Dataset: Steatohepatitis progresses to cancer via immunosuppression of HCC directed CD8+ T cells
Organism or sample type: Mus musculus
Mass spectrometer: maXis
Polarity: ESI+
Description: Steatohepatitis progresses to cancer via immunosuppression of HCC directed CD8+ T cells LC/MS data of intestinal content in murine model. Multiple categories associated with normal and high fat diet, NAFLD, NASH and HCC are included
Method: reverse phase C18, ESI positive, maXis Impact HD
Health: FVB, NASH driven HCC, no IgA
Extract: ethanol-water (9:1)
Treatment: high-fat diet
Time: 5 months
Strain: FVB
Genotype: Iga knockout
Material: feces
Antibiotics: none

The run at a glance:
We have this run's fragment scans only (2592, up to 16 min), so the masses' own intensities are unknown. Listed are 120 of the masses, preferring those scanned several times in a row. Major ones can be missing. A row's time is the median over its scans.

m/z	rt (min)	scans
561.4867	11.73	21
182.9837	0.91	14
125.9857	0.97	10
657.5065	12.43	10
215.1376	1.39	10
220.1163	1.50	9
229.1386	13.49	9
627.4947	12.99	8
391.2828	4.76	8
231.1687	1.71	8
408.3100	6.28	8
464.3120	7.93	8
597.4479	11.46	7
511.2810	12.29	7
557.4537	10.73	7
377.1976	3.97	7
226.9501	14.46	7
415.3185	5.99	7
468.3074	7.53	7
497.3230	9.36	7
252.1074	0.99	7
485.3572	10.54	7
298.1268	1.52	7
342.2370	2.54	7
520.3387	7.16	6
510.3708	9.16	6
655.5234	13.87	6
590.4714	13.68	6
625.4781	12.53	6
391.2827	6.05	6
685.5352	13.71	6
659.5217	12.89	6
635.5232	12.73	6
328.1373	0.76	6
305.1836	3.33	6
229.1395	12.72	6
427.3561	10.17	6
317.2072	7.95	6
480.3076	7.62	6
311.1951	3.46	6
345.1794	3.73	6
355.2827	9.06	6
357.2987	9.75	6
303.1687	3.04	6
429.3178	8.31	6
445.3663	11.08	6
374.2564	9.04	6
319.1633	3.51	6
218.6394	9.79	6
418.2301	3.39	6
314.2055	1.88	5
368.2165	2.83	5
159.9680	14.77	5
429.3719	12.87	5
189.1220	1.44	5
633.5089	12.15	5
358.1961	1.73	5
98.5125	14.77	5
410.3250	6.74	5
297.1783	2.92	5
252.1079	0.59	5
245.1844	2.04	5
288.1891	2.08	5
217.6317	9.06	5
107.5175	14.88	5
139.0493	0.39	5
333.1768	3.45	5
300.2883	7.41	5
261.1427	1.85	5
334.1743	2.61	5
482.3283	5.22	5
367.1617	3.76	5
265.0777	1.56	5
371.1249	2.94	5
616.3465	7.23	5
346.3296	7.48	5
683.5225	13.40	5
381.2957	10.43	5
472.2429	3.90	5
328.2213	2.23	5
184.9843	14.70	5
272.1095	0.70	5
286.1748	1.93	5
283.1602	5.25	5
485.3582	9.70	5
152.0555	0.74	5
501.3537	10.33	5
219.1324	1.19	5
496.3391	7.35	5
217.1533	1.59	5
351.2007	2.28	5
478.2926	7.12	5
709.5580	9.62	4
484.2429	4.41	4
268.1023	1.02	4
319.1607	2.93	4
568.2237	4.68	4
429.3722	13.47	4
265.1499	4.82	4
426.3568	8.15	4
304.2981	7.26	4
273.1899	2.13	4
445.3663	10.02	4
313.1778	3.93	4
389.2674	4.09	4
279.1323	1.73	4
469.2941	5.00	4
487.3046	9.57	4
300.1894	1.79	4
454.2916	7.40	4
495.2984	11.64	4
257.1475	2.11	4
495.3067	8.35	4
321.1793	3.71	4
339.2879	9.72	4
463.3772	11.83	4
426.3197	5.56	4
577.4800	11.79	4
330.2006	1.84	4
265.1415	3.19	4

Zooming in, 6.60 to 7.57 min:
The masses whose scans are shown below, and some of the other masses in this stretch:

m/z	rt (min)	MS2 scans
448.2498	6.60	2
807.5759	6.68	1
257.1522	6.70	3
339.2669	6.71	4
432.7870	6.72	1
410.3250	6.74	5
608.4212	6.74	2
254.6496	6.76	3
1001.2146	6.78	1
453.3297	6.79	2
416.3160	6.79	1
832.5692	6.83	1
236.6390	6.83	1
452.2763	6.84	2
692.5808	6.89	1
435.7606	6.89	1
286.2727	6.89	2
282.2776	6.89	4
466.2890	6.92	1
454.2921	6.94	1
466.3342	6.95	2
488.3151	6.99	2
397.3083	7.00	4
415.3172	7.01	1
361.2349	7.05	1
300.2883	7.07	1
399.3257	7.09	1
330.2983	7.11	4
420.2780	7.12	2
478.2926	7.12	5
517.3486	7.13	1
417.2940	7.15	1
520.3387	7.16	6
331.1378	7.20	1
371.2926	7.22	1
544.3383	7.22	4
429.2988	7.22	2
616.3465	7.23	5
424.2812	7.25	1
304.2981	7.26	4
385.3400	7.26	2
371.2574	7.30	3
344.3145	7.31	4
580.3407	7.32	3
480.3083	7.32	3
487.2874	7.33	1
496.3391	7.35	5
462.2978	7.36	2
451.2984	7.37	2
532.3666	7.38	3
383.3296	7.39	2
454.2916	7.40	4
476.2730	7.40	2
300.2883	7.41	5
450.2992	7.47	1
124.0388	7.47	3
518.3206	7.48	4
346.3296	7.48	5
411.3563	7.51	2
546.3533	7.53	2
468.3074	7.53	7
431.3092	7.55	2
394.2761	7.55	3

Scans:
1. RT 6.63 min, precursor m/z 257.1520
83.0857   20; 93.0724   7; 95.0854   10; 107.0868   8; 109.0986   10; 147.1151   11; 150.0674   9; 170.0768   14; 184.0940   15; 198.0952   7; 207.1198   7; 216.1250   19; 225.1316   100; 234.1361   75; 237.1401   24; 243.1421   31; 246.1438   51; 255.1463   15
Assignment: By mass alone: 107.0868 C8H11+, 95.0854 C7H11+, 83.0857 C6H11+. Formula: undetermined. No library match.

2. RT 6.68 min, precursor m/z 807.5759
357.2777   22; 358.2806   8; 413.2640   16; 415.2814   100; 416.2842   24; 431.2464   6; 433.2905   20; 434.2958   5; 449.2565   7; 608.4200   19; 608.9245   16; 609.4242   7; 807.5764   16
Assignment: Ion formula C48H80NaO8+; adduct and structure open. Class: Steroids and steroid derivatives.

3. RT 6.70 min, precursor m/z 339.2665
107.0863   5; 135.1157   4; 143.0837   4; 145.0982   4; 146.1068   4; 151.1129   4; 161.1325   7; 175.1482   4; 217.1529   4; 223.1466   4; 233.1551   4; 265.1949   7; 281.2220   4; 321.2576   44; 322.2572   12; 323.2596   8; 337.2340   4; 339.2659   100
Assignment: Best ion formula, uncertain: C24H35O+. This scan alone may not settle the call.
Peaks:
  339.2659 C24H35O+ precursor
  321.2576 C24H33+ loss of H2O
  265.1949 C20H25+ loss of C4H10O
  223.1466 C17H19+
  175.1482 C13H19+
  161.1325 C12H17+
  143.0837 C11H11+
  135.1157 C10H15+
  107.0863 C8H11+

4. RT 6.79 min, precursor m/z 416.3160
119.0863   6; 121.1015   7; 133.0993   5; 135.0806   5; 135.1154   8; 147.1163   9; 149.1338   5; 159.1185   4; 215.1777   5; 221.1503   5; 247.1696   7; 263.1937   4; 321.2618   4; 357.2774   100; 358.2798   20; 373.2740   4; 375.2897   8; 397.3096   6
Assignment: Ion formula C26H42NO3+; adduct and structure open. Another ion of the same compound would help confirm this.
Peaks:
  375.2897 C24H39O3+ loss of C2H3N
  373.2740 C24H37O3+ loss of C2H5N
  357.2774 C24H37O2+ loss of C2H5NO
  247.1696 C16H23O2+
  221.1503 C14H21O2+
  215.1777 C16H23+
  147.1163 C11H15+
  135.1154 C10H15+
  135.0806 C9H11O+
  133.0993 C10H13+
  121.1015 C9H13+
  119.0863 C9H11+

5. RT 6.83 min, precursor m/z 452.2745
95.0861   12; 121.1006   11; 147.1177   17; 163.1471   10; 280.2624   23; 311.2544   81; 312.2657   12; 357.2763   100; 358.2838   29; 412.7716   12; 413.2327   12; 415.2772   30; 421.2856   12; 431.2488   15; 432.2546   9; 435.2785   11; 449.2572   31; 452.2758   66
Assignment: [M+H]+ of LPE 16:1, C21H42NO7P (rule-based lipid annotation).
Peaks:
  452.2758 C21H43NO7P+ precursor
  311.2544 C19H35O3+
  280.2624 C18H34NO+
  163.1471 C12H19+
  147.1177 C11H15+
  121.1006 C9H13+
  95.0861 C7H11+

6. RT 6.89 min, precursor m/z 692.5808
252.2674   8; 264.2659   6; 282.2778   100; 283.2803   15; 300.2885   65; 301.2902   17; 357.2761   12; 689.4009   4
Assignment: Tentative formulas, best first: C42H78NO6+, score 0.57. Top candidate: [M+NH4]+ of C42H74O6. Assuming C42H78NO6+: assigned product ions: 357.2761 C24H37O2+, 300.2885 C18H38NO2+, 282.2778 C18H36NO+, 264.2659 C18H34N+, 252.2674 C17H34N+. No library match.

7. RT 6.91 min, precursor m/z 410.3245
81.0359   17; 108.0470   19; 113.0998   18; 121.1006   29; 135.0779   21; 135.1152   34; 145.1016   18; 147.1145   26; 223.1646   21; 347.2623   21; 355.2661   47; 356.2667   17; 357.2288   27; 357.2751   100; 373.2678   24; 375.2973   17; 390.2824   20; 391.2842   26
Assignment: Best ion formula, uncertain: C24H44NO4+.

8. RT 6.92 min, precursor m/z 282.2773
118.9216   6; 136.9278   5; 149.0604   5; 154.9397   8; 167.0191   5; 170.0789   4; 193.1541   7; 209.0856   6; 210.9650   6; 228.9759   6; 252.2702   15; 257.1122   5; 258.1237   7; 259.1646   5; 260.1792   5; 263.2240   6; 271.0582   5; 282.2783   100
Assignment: Ion formula C18H36NO+; adduct and structure open. This scan alone may not settle the call.

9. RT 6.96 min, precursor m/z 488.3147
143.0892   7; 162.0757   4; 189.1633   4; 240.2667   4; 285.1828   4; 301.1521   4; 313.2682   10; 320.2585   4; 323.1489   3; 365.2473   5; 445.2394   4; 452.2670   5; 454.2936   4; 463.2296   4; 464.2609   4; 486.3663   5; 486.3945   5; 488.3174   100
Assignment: Ion formula C27H47NNaO3S+; adduct and structure open. Another ion of the same compound would help confirm this.

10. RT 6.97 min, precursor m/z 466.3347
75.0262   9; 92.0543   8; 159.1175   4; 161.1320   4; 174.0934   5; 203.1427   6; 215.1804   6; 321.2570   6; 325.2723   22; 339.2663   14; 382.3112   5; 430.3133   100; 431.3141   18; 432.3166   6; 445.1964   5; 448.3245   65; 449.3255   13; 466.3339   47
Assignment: [M+H]+ of C27H47NO3S; a weak lead is CSCCNC(=O)CCC(C)C1CCC2C3CCC4CC(O)CCC4(C)C3CC(O)C12C or something close to it. Class: Steroids and steroid derivatives.
Peaks:
  466.3339 C27H48NO3S+ precursor
  448.3245 C27H46NO2S+ loss of H2O
  430.3133 C27H44NOS+ loss of 2 H2O
  325.2723 C20H37O3+
  203.1427 C14H19O+
  174.0934 C8H16NOS+
  161.1320 C12H17+
  159.1175 C12H15+
  75.0262 C3H7S+
Structure candidates for C27H47NO3S [M+H]+, most likely first:
  CSCCNC(=O)CCC(C)C1CCC2C3CCC4CC(O)CCC4(C)C3CC(O)C12C, p=41%
  CSCCNC(=O)CCC(C)C1CCC2C3C(O)CC4CC(O)CCC4(C)C3CCC12C, p=21%
  other, p=38%

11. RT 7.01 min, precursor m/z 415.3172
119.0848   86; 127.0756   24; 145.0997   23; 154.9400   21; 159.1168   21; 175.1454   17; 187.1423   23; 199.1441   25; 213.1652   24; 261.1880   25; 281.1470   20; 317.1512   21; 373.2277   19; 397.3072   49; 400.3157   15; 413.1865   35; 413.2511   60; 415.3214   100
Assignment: Ion formula C27H43O3+; adduct and structure open. This scan alone may not settle the call.

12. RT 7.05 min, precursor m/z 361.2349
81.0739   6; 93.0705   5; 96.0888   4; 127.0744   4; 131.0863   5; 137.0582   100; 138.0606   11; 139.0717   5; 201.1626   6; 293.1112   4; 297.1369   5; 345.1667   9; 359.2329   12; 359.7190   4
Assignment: Ion formula C22H33O4+; adduct and structure open. This scan alone may not settle the call.
Peaks:
  201.1626 C15H21+
  137.0582 C8H9O2+
  131.0863 C10H11+
  127.0744 C7H11O2+
  93.0705 C7H9+

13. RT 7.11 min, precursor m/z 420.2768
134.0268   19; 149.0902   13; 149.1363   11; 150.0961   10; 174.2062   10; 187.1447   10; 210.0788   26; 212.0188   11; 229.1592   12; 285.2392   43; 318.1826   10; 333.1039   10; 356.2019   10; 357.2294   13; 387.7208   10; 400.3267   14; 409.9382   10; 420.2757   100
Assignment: Likely formula C21H41NO5S ([M+H]+, ion C21H42NO5S+). This scan alone may not settle the call.
Peaks:
  420.2757 C21H42NO5S+ precursor
  285.2392 C17H33O3+
  210.0788 C7H16NO4S+
  134.0268 C4H8NO2S+
Structure candidates for C21H41NO5S [M+H]+, most likely first:
  CCCCCCCCCCCCCC(=O)OCC(O)CSCC(NC)C(=O)O (in silico), p=11%
  other, p=89%

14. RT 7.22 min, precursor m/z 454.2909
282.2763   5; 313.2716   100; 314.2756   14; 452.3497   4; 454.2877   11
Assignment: lysophosphatidylethanolamine; LPE 16:0; C21H44NO7P; [M+H]+. The spectrum gives chain length, not branching or attachment site.
Peaks:
  454.2877 C21H45NO7P+ precursor
  313.2716 C19H37O3+
  282.2763 C18H36NO+

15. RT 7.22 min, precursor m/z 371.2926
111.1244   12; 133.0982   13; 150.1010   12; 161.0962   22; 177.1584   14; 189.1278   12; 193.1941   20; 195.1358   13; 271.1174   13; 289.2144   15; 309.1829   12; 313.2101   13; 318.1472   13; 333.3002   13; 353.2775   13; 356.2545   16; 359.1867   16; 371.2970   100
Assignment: Best ion formula, uncertain: C25H39O2+. This scan alone may not settle the call.

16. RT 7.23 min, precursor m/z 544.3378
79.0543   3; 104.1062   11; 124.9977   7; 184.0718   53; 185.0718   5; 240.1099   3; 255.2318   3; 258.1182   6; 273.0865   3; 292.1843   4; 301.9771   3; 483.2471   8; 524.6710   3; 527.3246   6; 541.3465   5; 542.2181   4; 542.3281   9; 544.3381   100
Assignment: Fragments are those of a lysophosphatidylcholine. Mass fits LPC 20:4, C28H50NO7P, as [M+H]+.
Peaks:
  544.3381 C28H51NO7P+ precursor
  273.0865 C12H18O5P+
  255.2318 C16H31O2+
  184.0718 C5H15NO4P+
  124.9977 C2H6O4P+
  104.1062 C5H14NO+
  79.0543 C6H7+

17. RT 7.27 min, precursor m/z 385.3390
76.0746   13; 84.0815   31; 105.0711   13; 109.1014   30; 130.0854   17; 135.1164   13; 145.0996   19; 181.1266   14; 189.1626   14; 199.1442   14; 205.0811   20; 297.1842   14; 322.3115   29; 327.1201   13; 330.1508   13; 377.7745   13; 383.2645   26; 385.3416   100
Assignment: Best ion formula, uncertain: C22H45N2O3+. This scan alone may not settle the call.

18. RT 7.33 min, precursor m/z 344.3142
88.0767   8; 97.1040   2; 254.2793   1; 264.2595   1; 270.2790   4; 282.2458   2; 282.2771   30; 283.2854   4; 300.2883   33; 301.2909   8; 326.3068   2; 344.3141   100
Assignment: Likely formula C20H41NO3 ([M+H]+, ion C20H42NO3+).
Peaks:
  344.3141 C20H42NO3+ precursor
  326.3068 C20H40NO2+ loss of H2O
  300.2883 C18H38NO2+ loss of C2H4O
  282.2771 C18H36NO+ loss of C2H6O2
  270.2790 C17H36NO+ loss of C3H6O2
  88.0767 C4H10NO+
Structure candidates for C20H41NO3 [M+H]+, most likely first:
  4-(hydroxymethyl)-2-methyl-6-tetradecyl-1,3-oxazinan-5-ol, CCCCCCCCCCCCCCC1OC(C)NC(CO)C1O, p=10%
  other, p=90%

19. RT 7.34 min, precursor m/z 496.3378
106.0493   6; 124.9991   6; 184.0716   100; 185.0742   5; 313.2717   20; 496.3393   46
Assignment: Ion formula C24H51NO7P+; adduct and structure open. Class: Glycerophospholipids.
Peaks:
  496.3393 C24H51NO7P+ precursor
  313.2717 C19H37O3+
  184.0716 C5H15NO4P+
  124.9991 C2H6O4P+
  106.0493 C3H8NO3+

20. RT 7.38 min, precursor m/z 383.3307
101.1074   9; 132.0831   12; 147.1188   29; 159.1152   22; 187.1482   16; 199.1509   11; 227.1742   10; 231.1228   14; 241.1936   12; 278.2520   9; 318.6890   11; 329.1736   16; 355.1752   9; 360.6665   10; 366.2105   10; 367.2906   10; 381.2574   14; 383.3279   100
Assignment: Best ion formula, uncertain: C27H43O+. This scan alone may not settle the call.

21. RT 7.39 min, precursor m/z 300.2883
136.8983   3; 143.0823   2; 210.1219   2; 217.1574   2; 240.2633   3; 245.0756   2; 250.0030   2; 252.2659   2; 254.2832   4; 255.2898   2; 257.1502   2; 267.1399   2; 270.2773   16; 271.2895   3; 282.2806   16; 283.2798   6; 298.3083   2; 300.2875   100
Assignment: Likely formula C18H37NO2 ([M+H]+, ion C18H38NO2+).
Peaks:
  300.2875 C18H38NO2+ precursor
  282.2806 C18H36NO+ loss of H2O
  270.2773 C17H36NO+ loss of CH2O
  254.2832 C17H36N+ loss of CH2O2
  252.2659 C17H34N+ loss of CH4O2

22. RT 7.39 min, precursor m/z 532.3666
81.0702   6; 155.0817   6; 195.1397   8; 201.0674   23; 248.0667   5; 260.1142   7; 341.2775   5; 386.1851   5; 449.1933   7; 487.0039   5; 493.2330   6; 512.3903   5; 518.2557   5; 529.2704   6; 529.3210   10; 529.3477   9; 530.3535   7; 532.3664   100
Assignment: By mass alone: 81.0702 C6H9+. Formula: undetermined. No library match.

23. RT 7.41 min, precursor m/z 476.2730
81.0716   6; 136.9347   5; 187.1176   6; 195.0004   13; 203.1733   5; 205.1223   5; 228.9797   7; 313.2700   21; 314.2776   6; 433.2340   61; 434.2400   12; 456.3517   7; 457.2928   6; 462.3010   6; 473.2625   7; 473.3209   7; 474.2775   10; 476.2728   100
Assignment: Appears at about the same time as scan 14, and the two masses fit one molecule, C21H44NO7P, as [M+H]+ there and [M+Na]+ here. Tentatively the lipid LPE 16:0 (C21H44NO7P, [M+Na]+).
Peaks:
  476.2728 C21H44NNaO7P+ precursor
  433.2340 C19H39NaO7P+ loss of C2H5N
  313.2700 C19H37O3+
  205.1223 C13H17O2+

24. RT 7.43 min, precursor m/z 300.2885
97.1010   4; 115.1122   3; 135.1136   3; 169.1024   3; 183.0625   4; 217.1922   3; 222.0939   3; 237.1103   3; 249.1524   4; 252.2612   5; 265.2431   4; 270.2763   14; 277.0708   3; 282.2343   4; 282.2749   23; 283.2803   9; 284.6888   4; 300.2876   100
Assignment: Ion formula C18H38NO2+; adduct and structure open.

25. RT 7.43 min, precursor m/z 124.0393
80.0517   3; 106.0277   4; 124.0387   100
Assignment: Likely formula C6H5NO2 ([M+H]+, ion C6H6NO2+).
Peaks:
  124.0387 C6H6NO2+ precursor
  106.0277 C6H4NO+ loss of H2O
Structure candidates for C6H5NO2 [M+H]+, most likely first:
  Isonicotinic acid, O=C(O)c1ccncc1, p=4%
  2-hydroxy-4-iminocyclohexa-2,5-dien-1-one, N=C1C=CC(=O)C(O)=C1, p=4%
  nicotinic acid, O=C(O)c1cccnc1, p=3%
  other, p=89%

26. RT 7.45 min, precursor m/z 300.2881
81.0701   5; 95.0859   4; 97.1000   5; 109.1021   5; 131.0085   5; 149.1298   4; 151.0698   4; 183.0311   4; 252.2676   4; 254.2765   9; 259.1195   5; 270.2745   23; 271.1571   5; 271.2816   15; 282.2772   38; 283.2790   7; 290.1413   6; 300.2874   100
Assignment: Ion formula C18H38NO2+; adduct and structure open.

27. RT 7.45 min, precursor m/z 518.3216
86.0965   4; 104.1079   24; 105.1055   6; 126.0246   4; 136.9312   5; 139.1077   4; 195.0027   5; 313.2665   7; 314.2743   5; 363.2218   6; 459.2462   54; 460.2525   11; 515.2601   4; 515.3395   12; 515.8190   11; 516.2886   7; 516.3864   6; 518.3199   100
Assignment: Tentatively the lipid LPC 16:0 (C24H50NO7P, [M+Na]+).
Peaks:
  518.3199 C24H50NNaO7P+ precursor
  459.2462 C21H41NaO7P+ loss of C3H9N
  363.2218 C16H37NaO5P+
  139.1077 C7H16NaO+
  104.1079 C5H14NO+
  86.0965 C5H12N+

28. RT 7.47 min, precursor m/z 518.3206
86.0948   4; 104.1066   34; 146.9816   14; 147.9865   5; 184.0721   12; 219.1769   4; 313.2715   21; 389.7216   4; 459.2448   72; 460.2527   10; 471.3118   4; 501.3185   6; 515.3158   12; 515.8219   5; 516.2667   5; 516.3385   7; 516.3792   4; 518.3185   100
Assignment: Tentatively the lipid LPC 16:0 (C24H50NO7P, [M+Na]+).
Peaks:
  518.3185 C24H50NNaO7P+ precursor
  459.2448 C21H41NaO7P+ loss of C3H9N
  313.2715 C19H37O3+
  146.9816 C2H5NaO4P+
  104.1066 C5H14NO+
  86.0948 C5H12N+

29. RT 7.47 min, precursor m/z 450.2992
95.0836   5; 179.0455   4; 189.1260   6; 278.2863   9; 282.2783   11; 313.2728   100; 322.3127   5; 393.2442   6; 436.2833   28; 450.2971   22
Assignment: Best ion formula, uncertain: C22H45NO6P+. This scan alone may not settle the call.
Peaks:
  450.2971 C22H45NO6P+ precursor
  436.2833 C21H43NO6P+ loss of CH2
  313.2728 C19H37O3+
  282.2783 C18H36NO+
  189.1260 C13H17O+
  179.0455 C6H12O4P+
  95.0836 C7H11+

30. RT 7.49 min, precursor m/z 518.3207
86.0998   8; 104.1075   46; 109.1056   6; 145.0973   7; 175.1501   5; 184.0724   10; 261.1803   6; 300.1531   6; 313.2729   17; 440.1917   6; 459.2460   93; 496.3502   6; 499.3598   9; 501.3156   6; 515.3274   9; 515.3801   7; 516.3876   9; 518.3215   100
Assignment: Tentatively the lipid LPC 16:0 (C24H50NO7P, [M+Na]+).
Peaks:
  518.3215 C24H50NNaO7P+ precursor
  459.2460 C21H41NaO7P+ loss of C3H9N
  313.2729 C19H37O3+
  104.1075 C5H14NO+

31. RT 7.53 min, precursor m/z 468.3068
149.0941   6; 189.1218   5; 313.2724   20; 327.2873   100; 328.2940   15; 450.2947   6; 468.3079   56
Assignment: lysophosphatidylethanolamine; LPE 17:0; C22H46NO7P; [M+H]+. Branching and the place of the chain on the backbone are not determined.
Peaks:
  468.3079 C22H47NO7P+ precursor
  450.2947 C22H45NO6P+ loss of H2O
  327.2873 C20H39O3+
  313.2724 C19H37O3+
  149.0941 C10H13O+

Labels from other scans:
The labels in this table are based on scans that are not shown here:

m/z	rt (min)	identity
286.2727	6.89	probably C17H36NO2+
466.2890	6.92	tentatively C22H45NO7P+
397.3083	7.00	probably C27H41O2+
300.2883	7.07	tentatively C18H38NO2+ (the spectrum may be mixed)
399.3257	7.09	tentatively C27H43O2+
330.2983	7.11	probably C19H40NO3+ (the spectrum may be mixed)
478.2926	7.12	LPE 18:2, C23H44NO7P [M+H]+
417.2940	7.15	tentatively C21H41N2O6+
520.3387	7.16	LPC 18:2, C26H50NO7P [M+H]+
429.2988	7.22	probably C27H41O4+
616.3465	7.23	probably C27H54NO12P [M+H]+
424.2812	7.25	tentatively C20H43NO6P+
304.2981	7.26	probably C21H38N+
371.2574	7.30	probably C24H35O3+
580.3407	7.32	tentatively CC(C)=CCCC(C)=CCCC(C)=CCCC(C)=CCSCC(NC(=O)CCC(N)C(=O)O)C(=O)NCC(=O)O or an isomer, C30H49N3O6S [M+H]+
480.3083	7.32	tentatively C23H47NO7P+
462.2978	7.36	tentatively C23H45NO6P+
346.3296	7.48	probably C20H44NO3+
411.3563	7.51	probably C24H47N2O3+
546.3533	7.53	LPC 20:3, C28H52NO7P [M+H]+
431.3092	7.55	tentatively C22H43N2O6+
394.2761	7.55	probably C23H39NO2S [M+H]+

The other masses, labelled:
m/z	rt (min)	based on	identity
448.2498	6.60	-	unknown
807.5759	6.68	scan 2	C48H80NaO8+
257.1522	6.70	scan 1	unknown
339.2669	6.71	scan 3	tentatively C24H35O+
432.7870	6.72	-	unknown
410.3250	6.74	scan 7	tentatively C24H44NO4+
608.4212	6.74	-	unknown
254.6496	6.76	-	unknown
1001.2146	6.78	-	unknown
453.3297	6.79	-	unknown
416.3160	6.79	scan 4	probably C26H42NO3+
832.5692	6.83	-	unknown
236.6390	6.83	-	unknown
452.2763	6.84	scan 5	LPE 16:1, C21H42NO7P [M+H]+
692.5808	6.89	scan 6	unknown
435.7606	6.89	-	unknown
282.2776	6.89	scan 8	probably C18H36NO+
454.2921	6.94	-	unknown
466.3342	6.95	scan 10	tentatively CSCCNC(=O)CCC(C)C1CCC2C3CCC4CC(O)CCC4(C)C3CC(O)C12C or an isomer, C27H47NO3S [M+H]+
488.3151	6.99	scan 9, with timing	probably [M+Na]+ of the molecule that gives 466.3342 (C27H47NO3S)
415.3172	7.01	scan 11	probably C27H43O3+
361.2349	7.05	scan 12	probably C22H33O4+
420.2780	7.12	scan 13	probably C21H41NO5S [M+H]+
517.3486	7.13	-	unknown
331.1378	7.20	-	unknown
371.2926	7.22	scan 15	tentatively C25H39O2+
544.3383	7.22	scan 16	LPC 20:4, C28H50NO7P [M+H]+
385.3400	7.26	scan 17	tentatively C22H45N2O3+
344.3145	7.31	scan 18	probably C20H41NO3 [M+H]+
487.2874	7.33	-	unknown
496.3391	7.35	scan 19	C24H51NO7P+
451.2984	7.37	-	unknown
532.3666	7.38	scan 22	unknown
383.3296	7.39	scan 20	tentatively C27H43O+
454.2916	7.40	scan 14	LPE 16:0, C21H44NO7P [M+H]+
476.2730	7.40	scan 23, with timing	probably [M+Na]+ of the molecule that gives 454.2916 (LPE 16:0)
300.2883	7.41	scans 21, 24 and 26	probably C18H37NO2 [M+H]+
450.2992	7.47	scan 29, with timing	probably [M+H-H2O]+ of the molecule that gives 468.3074 (LPE 17:0)
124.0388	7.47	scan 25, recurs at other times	probably C6H5NO2 [M+H]+ (perhaps background, or a peak's tail)
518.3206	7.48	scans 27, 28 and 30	tentatively LPC 16:0, C24H50NO7P [M+Na]+
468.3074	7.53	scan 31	LPE 17:0, C22H46NO7P [M+H]+

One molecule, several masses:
- At 6.95 min, 2 masses probably come from one molecule, tentatively CSCCNC(=O)CCC(C)C1CCC2C3CCC4CC(O)CCC4(C)C3CC(O)C12C or an isomer (C27H47NO3S): 466.3342 [M+H]+ and 488.3151 [M+Na]+.
- At 7.40 min, 2 masses probably come from one molecule, LPE 16:0 (C21H44NO7P): 454.2916 [M+H]+ and 476.2730 [M+Na]+.
- At 7.53 min, 2 masses probably come from one molecule, LPE 17:0 (C22H46NO7P): 468.3074 [M+H]+ and 450.2992 [M+H-H2O]+.